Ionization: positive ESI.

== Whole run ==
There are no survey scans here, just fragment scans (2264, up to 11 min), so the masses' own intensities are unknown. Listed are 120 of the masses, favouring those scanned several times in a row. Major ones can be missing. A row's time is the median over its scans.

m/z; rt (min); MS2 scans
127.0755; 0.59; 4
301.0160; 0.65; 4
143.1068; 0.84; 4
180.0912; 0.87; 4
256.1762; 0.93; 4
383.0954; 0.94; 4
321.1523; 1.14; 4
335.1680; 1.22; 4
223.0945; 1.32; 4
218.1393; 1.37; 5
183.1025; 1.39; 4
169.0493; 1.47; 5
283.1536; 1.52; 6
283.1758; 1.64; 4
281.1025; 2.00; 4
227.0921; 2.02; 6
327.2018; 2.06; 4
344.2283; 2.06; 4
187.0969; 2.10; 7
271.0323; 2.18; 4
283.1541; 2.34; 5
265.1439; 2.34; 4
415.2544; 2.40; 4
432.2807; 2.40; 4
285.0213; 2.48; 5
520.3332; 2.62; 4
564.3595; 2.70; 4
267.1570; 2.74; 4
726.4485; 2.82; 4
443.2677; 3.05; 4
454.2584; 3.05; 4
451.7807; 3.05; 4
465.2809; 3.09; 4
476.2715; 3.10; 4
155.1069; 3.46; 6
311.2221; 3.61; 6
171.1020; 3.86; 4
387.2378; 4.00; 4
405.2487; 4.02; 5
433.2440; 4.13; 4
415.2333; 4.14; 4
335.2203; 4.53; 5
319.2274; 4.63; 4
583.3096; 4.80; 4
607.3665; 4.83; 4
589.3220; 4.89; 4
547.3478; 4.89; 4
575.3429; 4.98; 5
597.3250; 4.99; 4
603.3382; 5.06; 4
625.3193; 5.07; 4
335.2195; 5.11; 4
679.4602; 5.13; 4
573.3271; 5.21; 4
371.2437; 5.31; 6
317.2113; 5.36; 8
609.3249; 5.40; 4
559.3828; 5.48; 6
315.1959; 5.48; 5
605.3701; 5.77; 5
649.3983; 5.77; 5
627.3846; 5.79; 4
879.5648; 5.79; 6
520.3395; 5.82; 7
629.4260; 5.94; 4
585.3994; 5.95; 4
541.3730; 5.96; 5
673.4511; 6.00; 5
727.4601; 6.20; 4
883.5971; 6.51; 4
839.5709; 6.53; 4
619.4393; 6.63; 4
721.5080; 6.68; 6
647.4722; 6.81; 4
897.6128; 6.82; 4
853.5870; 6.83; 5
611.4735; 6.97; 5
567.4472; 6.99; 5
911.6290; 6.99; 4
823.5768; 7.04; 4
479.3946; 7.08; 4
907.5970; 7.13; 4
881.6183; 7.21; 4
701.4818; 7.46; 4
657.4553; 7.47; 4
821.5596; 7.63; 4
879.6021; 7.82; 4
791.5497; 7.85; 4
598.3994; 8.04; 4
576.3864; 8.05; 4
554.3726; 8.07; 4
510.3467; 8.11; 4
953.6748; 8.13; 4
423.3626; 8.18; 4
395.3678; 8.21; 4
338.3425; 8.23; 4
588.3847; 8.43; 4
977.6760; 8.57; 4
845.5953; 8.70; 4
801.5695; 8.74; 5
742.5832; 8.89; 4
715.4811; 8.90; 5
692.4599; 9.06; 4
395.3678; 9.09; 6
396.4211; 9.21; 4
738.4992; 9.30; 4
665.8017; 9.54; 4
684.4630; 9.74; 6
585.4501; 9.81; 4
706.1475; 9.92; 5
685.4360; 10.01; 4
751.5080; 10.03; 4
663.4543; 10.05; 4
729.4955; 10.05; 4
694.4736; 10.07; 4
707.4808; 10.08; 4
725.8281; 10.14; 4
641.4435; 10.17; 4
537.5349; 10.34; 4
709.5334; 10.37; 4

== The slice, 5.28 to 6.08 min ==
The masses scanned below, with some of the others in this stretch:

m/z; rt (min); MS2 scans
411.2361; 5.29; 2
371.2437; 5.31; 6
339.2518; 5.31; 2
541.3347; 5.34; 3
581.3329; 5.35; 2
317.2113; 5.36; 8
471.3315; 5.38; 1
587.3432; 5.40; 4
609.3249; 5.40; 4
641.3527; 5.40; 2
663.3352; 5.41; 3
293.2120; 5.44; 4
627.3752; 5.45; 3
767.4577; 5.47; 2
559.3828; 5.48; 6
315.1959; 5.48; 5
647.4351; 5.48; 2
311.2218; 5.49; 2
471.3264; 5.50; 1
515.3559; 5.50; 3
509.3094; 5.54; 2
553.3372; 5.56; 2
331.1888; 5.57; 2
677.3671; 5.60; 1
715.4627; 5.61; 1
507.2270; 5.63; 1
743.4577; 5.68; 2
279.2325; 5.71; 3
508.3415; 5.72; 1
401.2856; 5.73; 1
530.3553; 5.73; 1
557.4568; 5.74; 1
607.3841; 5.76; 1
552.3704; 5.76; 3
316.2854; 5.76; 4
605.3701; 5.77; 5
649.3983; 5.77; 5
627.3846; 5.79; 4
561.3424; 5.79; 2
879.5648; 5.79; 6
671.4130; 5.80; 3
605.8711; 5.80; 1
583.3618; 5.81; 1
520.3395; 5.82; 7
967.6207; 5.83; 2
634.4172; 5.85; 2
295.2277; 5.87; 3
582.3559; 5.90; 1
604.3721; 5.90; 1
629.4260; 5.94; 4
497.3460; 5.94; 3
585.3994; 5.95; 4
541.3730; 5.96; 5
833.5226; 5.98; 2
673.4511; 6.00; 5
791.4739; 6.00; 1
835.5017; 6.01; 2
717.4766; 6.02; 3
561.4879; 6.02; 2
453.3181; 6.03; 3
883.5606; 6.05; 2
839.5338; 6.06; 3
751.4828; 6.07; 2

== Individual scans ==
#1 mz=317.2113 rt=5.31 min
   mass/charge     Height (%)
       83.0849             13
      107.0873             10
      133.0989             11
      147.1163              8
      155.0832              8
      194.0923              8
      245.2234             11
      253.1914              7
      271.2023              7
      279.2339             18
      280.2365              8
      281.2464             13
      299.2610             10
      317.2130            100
Tentative composition C20H29O3+.

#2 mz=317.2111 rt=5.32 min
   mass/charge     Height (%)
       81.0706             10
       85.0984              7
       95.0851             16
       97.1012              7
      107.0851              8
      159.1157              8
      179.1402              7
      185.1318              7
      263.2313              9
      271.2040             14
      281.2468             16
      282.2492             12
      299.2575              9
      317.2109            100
C20H29O3+; most likely C20H28O3 as [M+H]+. No structure assigned.

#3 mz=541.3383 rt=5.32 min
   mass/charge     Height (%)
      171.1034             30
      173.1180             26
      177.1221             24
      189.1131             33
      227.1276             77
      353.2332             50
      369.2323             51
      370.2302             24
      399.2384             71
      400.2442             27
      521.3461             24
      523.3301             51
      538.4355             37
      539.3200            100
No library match. No formula scored well. Low-mass fragments fit 173.1180 C9H17O3+.

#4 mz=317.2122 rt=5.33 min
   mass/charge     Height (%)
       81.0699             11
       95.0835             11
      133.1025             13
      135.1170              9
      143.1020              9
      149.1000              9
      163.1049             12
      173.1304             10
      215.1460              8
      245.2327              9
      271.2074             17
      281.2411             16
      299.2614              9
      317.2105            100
The ion is C20H29O3+. This scan alone may not settle the call.

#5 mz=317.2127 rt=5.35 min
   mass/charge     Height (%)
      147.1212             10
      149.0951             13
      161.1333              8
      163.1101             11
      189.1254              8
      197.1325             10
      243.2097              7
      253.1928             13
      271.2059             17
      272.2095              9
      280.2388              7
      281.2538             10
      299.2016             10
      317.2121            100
The ion is C20H29O3+. This scan alone may not settle the call.

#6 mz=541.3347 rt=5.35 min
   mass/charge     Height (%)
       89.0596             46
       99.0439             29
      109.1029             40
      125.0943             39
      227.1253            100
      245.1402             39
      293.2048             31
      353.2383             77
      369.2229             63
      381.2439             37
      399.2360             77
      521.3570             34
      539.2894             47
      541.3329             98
Tentative composition C27H50NaO9+. The call may need more than this one scan.

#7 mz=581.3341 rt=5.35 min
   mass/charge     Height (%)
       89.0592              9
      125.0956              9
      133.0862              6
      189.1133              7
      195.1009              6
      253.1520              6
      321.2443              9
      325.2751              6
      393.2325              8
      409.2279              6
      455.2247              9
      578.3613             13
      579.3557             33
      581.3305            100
Tentative composition C26H54NaO10S+. The call may need more than this one scan.

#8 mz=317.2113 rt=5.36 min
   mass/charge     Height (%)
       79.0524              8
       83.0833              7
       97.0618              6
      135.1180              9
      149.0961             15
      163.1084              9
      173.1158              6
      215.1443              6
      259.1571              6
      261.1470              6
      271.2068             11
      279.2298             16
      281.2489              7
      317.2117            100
The ion is C20H29O3+.

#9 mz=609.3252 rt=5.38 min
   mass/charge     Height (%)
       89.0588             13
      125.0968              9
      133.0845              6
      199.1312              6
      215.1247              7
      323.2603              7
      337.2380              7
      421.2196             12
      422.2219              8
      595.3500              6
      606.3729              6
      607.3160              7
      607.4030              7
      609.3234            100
Tentative composition C30H50NaO11+.

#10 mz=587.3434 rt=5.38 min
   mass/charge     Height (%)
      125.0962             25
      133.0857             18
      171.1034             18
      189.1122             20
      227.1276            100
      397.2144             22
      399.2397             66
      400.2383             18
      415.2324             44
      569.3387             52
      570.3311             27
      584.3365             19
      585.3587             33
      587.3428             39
Tentative composition C30H51O11+. This scan alone may not settle the call.

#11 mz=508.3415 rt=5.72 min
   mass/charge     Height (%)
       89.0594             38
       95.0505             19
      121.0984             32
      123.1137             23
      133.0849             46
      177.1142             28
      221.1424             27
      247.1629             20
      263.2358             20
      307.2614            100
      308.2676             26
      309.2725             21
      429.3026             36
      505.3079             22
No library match. No formula scored well. Low-mass fragments fit 89.0594 C4H9O2+. Often a marker: 89.0594 (polyethylene glycol unit); isomers are possible.

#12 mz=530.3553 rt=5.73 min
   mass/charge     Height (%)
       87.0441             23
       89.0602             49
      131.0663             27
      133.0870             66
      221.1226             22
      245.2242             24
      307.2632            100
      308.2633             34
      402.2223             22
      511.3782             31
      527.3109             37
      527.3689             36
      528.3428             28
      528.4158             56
Tentative composition C24H52NO11+. The call may need more than this one scan. Some main peaks are unassigned, so the spectrum may be mixed.

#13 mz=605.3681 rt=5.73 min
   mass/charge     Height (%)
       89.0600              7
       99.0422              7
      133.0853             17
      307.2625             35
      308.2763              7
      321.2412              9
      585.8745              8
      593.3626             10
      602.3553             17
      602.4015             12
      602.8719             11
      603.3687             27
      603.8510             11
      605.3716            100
Tentative composition C34H53O9+.

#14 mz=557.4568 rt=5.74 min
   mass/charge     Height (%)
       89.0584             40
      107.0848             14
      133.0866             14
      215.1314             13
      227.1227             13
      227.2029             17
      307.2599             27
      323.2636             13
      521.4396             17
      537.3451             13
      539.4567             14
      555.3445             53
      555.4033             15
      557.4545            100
Tentative composition C36H61O4+.

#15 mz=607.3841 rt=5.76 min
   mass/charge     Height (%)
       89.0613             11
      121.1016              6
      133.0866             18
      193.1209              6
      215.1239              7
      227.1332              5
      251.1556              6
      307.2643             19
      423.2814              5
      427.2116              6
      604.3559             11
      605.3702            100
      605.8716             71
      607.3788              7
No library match. No formula scored well. Low-mass fragments fit 121.1016 C9H13+.

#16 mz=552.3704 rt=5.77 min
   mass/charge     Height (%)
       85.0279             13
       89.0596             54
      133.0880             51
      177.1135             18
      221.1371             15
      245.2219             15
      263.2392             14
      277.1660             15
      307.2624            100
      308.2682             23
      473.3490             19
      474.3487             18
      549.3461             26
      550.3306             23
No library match. No formula scored well. Low-mass fragments fit 89.0596 C4H9O2+, 85.0279 C4H5O2+. Often a marker: 89.0596 (polyethylene glycol unit); isomers are possible.

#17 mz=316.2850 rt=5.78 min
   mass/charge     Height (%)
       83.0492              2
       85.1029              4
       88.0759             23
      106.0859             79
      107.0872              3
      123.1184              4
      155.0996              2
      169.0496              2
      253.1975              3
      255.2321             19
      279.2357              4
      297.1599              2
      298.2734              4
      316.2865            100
C18H38NO3+; most likely C18H37NO3 as [M+H]+. No structure assigned. This scan alone may not settle the call.
Candidates for C18H37NO3 [M+H]+, with the chance of each: N,N-bis(2-hydroxyethyl)tetradecanamide, CCCCCCCCCCCCCC(=O)N(CCO)CCO, p=0.38; something else, p=0.62
Assigned peaks: m/z 316.2865 C18H38NO3+ (precursor); m/z 298.2734 C18H36NO2+ loss of H2O; m/z 255.2321 C16H31O2+ loss of C2H7NO; m/z 106.0859 C4H12NO2+; m/z 88.0759 C4H10NO+

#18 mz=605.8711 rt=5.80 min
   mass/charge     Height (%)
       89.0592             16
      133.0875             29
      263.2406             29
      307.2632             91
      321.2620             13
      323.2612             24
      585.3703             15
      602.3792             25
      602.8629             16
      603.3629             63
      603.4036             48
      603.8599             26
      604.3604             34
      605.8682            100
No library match. No formula scored well. Low-mass fragments fit 89.0592 C4H9O2+. Often a marker: 89.0592 (polyethylene glycol unit); isomers are possible.

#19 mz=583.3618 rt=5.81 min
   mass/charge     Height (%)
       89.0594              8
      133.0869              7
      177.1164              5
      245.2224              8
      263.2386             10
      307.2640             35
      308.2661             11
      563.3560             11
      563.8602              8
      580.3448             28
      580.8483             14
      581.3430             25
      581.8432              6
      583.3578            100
Tentative composition C33H52NaO7+.

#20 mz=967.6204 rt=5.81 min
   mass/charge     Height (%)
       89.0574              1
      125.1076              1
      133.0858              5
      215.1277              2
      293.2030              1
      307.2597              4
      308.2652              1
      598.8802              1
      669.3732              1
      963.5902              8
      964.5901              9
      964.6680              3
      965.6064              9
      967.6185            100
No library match. No formula scored well. Low-mass fragments fit 125.1076 C7H13N2+.

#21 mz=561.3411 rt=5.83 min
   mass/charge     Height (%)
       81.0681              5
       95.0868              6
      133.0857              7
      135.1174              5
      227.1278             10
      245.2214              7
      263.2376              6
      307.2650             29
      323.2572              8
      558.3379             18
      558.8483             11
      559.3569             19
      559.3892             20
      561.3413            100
Tentative composition C32H49O8+. This scan alone may not settle the call.

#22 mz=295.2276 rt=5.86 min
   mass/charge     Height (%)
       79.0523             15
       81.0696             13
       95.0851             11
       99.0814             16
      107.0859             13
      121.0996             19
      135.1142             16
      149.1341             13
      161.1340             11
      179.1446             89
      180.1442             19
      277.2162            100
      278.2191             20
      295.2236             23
The ion is C18H31O3+. This scan alone may not settle the call.

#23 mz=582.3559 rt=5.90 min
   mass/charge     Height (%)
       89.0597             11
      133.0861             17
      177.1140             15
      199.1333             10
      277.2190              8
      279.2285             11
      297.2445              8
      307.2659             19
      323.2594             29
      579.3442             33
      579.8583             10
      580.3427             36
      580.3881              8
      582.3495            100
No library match. No formula scored well. Low-mass fragments fit 89.0597 C4H9O2+. Often a marker: 89.0597 (polyethylene glycol unit); isomers are possible.

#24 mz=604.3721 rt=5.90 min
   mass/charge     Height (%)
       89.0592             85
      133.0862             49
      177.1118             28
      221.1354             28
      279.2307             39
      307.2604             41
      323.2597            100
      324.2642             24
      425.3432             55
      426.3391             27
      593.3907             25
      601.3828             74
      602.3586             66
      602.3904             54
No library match. No formula scored well. Low-mass fragments fit 89.0592 C4H9O2+. Often a marker: 89.0592 (polyethylene glycol unit); isomers are possible.

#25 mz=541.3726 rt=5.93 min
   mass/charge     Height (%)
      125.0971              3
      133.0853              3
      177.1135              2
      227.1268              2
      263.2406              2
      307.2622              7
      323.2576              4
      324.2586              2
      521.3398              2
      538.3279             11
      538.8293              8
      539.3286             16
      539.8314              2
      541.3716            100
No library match. No formula scored well.

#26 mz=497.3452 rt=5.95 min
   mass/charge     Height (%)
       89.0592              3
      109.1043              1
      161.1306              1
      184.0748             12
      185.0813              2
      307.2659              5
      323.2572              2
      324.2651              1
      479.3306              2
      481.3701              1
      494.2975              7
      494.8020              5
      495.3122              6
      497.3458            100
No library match. No formula scored well. Low-mass fragments fit 89.0592 C4H9O2+. Often a marker: 89.0592 (polyethylene glycol unit); isomers are possible.

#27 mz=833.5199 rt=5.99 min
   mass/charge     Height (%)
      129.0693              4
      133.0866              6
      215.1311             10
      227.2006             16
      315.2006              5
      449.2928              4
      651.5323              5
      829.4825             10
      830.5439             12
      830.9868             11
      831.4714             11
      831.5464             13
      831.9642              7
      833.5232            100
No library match. No formula scored well. Low-mass fragments fit 129.0693 C10H9+.

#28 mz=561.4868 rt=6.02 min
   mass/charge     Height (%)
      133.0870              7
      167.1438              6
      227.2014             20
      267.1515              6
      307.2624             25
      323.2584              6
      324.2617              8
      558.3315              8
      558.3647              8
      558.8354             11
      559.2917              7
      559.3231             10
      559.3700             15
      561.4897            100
Tentative composition C36H65O4+. This scan alone may not settle the call.

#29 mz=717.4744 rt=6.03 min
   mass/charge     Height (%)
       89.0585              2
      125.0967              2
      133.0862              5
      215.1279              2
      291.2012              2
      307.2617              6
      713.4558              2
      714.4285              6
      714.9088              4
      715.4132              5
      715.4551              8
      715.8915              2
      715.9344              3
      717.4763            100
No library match. No formula scored well. Low-mass fragments fit 125.0967 C8H13O+.

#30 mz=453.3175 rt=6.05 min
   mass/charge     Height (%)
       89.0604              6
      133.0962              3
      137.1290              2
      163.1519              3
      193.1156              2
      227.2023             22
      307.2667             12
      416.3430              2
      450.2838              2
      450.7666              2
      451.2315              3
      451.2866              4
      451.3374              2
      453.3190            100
Tentative composition C24H46NaO6+. This scan alone may not settle the call.

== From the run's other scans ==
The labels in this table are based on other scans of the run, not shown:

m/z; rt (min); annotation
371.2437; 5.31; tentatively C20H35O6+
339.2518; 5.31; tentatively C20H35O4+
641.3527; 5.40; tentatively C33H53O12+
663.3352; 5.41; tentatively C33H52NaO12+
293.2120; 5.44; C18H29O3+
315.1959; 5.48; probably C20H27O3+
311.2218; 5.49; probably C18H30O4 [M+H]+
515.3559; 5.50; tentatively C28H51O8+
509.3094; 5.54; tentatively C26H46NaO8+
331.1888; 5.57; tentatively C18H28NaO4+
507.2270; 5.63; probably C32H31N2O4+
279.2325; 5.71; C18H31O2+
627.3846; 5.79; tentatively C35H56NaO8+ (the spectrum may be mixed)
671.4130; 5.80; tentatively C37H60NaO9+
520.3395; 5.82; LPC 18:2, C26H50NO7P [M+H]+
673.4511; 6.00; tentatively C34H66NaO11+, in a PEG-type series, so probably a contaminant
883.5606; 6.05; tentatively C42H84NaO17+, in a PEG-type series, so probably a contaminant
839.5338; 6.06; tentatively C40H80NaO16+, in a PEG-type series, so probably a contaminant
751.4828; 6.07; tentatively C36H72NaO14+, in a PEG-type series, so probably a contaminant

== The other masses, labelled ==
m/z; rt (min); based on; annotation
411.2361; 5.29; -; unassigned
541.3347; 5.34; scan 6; tentatively C27H50NaO9+
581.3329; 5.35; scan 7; tentatively C26H54NaO10S+
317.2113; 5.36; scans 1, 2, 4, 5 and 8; probably C20H28O3 [M+H]+
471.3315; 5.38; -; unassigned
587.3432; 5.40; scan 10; tentatively C30H51O11+
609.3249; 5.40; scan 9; tentatively C30H50NaO11+
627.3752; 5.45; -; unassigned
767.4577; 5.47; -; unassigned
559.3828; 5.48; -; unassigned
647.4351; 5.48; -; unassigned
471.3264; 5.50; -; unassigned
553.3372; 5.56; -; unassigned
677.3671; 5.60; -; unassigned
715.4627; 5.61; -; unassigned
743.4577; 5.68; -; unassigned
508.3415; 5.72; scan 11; unassigned
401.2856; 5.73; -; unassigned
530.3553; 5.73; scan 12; tentatively C24H52NO11+ (the spectrum may be mixed)
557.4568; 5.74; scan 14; tentatively C36H61O4+
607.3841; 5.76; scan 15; unassigned
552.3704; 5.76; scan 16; unassigned
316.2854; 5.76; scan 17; probably C18H37NO3 [M+H]+
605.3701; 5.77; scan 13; tentatively C34H53O9+
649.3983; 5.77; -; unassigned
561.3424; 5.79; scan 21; tentatively C32H49O8+
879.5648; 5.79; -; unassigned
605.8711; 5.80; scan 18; unassigned
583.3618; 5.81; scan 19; tentatively C33H52NaO7+
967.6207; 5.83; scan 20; unassigned
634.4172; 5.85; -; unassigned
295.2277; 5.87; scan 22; probably C18H31O3+
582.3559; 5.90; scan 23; unassigned
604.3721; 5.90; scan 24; unassigned
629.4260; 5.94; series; probably an ethoxylated polymer, in a series 44.026 Da apart in neutral mass
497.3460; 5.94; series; probably an ethoxylated polymer, in a series 44.026 Da apart in neutral mass
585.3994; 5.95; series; probably an ethoxylated polymer, in a series 44.026 Da apart in neutral mass
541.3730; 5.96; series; probably an ethoxylated polymer, in a series 44.026 Da apart in neutral mass
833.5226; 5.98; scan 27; unassigned
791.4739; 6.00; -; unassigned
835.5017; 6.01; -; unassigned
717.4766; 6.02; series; probably an ethoxylated polymer, in a series 44.026 Da apart in neutral mass
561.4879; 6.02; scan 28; tentatively C36H65O4+
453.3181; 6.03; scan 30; tentatively C24H46NaO6+, in a PEG-type series, so probably a contaminant